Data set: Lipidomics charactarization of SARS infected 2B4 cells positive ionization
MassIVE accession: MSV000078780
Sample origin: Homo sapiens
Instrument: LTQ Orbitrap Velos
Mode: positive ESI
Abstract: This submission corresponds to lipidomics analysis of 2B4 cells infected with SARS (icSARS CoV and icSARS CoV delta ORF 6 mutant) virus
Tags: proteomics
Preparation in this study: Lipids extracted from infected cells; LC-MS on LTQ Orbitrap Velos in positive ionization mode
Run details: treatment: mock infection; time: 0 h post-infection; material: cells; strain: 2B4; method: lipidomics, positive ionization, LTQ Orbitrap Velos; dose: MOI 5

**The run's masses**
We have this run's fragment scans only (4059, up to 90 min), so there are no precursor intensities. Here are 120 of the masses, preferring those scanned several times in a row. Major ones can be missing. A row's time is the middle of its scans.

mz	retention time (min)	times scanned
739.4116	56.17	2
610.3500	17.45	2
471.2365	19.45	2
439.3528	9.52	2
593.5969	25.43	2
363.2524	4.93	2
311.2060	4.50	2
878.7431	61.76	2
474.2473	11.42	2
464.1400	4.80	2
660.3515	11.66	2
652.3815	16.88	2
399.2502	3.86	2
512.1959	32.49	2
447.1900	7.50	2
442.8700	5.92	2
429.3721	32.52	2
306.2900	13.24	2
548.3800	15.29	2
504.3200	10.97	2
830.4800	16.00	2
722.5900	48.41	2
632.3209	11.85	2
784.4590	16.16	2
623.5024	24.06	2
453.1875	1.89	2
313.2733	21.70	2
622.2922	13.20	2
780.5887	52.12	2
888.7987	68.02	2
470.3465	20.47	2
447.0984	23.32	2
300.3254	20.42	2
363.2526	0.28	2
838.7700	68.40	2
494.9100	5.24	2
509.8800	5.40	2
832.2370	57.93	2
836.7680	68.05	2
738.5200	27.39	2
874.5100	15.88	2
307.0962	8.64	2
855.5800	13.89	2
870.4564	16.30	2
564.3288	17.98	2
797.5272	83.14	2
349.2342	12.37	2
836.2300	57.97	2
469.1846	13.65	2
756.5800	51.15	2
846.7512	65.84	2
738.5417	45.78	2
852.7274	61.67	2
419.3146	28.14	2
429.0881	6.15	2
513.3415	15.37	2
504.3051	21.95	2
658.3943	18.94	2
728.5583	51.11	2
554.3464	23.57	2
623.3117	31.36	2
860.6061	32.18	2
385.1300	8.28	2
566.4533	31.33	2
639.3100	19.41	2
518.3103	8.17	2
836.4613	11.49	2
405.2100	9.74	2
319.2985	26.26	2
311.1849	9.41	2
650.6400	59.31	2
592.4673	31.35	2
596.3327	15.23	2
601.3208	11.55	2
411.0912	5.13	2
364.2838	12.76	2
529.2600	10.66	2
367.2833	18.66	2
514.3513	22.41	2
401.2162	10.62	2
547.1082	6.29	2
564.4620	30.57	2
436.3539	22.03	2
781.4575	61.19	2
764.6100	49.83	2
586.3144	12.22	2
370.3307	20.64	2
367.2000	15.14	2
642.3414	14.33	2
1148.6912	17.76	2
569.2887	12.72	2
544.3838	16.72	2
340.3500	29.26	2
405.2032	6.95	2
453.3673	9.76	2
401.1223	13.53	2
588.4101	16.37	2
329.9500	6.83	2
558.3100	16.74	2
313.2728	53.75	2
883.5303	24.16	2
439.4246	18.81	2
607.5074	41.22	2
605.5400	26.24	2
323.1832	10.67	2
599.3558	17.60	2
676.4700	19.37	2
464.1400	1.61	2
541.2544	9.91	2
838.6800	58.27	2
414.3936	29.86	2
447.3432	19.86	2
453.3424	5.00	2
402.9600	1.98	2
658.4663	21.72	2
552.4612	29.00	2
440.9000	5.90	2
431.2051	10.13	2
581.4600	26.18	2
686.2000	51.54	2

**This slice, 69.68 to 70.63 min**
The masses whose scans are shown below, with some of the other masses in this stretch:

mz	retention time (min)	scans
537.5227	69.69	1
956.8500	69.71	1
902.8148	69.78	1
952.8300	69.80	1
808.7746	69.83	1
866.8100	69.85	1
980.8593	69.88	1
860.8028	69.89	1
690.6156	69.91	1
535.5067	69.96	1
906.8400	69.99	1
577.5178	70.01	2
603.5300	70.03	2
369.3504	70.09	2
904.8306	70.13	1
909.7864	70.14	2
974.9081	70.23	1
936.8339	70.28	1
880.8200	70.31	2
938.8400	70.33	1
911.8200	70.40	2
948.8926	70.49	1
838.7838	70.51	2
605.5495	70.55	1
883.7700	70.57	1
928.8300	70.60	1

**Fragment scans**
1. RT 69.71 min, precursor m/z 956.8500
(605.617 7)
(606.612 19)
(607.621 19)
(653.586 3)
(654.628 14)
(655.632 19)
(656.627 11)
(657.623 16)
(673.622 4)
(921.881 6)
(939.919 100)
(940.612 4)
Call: Tentative composition C61H112NO6+. The selected precursor is its M+2 isotope peak.

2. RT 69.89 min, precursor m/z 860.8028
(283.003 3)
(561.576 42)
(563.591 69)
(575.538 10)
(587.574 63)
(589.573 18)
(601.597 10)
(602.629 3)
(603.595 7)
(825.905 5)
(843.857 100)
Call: Tentative composition C55H106NO5+. This scan alone may not settle the call. Much of the strong signal is not assigned to this ion.

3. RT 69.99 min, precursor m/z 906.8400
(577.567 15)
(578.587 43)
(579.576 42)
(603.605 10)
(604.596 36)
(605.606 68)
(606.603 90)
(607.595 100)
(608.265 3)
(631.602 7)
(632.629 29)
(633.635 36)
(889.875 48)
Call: Tentative composition C57H110NO6+. The selected precursor is its M+2 isotope peak.

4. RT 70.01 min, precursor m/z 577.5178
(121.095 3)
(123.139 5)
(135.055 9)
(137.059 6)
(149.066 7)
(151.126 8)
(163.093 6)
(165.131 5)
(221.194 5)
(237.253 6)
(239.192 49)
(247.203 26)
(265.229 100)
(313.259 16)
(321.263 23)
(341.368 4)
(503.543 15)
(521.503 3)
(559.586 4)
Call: The ion is C37H69O4+. This scan alone may not settle the call. Much of the strong signal is not assigned to this ion.

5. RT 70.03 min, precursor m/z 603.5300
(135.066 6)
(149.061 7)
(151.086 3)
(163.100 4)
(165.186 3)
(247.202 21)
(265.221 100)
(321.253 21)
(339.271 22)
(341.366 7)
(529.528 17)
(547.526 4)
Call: Tentative composition C39H71O4+. This scan alone may not settle the call. Much of the strong signal is not assigned to this ion.

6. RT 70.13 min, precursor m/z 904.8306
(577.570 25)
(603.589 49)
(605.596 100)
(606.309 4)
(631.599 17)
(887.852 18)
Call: The ion is C57H110NO6+. This scan alone may not settle the call.

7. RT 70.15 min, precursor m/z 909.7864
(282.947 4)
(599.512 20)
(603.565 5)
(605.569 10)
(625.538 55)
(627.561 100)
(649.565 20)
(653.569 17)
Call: The ion is C57H106NaO6+. This scan alone may not settle the call.

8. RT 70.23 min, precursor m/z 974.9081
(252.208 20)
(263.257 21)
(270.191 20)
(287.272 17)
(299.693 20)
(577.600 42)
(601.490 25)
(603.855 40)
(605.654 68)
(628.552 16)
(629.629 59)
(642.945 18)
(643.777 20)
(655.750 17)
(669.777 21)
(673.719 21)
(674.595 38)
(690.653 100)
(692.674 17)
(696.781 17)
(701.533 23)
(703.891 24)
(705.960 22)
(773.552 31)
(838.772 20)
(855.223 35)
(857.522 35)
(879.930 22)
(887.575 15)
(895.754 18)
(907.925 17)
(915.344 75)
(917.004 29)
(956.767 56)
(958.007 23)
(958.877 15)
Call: Tentative composition C62H120NO6+.

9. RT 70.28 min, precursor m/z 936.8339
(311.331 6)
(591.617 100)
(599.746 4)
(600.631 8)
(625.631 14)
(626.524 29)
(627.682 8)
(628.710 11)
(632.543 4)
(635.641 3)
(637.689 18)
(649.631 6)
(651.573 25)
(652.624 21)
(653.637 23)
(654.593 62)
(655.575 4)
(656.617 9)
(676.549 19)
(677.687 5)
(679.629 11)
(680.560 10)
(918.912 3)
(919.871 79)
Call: Tentative composition C61H110NO5+. This scan alone may not settle the call.

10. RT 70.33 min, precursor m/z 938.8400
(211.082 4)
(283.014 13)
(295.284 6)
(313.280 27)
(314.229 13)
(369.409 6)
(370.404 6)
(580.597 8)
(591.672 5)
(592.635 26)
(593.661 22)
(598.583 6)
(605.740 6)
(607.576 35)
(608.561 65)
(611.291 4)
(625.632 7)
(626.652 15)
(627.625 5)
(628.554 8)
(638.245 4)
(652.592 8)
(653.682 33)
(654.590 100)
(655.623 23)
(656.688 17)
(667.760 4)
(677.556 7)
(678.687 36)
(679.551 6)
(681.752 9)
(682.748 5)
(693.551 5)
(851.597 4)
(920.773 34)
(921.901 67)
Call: Tentative composition C61H110NO5+. The selected precursor is its M+2 isotope peak.

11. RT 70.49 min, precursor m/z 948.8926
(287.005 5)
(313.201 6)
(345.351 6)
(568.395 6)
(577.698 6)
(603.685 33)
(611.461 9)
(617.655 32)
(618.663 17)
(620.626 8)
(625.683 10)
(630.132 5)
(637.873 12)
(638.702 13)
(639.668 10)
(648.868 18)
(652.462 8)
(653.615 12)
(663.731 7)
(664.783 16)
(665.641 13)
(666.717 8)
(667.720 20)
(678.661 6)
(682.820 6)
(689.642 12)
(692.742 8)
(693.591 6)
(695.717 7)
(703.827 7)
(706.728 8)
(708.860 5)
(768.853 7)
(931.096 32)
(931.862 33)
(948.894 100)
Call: Tentative composition C60H118NO6+.

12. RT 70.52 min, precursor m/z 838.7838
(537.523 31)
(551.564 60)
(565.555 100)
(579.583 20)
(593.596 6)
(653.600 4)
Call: Tentative composition C52H104NO6+. (p = 0.86).
Peak assignments:
- 537.523 C35H69O3+
- 565.555 C37H73O3+

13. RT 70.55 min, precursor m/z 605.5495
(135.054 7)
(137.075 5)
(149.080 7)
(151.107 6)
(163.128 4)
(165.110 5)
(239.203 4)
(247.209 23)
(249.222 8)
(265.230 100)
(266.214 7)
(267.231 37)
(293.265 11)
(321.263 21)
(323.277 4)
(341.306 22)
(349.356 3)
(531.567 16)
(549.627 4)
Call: Tentative composition C39H73O4+.

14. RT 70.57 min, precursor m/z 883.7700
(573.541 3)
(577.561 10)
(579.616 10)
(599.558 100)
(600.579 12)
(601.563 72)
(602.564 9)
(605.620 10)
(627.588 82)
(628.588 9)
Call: The ion is C55H104NaO6+. This scan alone may not settle the call.

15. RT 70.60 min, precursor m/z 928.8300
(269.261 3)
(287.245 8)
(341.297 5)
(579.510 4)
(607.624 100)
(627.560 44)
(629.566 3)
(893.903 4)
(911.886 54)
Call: Tentative composition C59H110NO6+. (p = 0.80). Class: Glycerolipids.
Peak assignments:
- 627.560 C41H73NO3+•

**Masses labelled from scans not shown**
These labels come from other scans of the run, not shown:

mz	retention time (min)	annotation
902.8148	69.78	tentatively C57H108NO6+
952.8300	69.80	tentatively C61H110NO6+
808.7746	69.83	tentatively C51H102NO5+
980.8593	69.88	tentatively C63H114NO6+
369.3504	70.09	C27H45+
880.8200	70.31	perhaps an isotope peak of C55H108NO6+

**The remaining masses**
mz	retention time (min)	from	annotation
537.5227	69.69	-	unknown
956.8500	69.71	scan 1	perhaps an isotope peak of C61H112NO6+
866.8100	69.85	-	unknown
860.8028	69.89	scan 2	tentatively C55H106NO5+ (the spectrum may be mixed)
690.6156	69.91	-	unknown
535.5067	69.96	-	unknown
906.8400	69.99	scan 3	perhaps an isotope peak of C57H110NO6+
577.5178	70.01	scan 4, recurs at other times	probably C37H69O4+ (the spectrum may be mixed) (perhaps background, or a peak's tail)
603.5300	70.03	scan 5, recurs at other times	tentatively C39H71O4+ (the spectrum may be mixed) (perhaps background, or a peak's tail)
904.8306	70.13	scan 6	probably C57H110NO6+
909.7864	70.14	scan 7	probably C57H106NaO6+
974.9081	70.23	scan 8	tentatively C62H120NO6+
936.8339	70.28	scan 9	tentatively C61H110NO5+
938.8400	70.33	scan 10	perhaps an isotope peak of C61H110NO5+
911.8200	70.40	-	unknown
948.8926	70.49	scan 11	tentatively C60H118NO6+
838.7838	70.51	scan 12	tentatively C52H104NO6+
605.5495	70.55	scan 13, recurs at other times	tentatively C39H73O4+ (perhaps background, or a peak's tail)
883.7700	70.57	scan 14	probably C55H104NaO6+
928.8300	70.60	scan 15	tentatively C59H110NO6+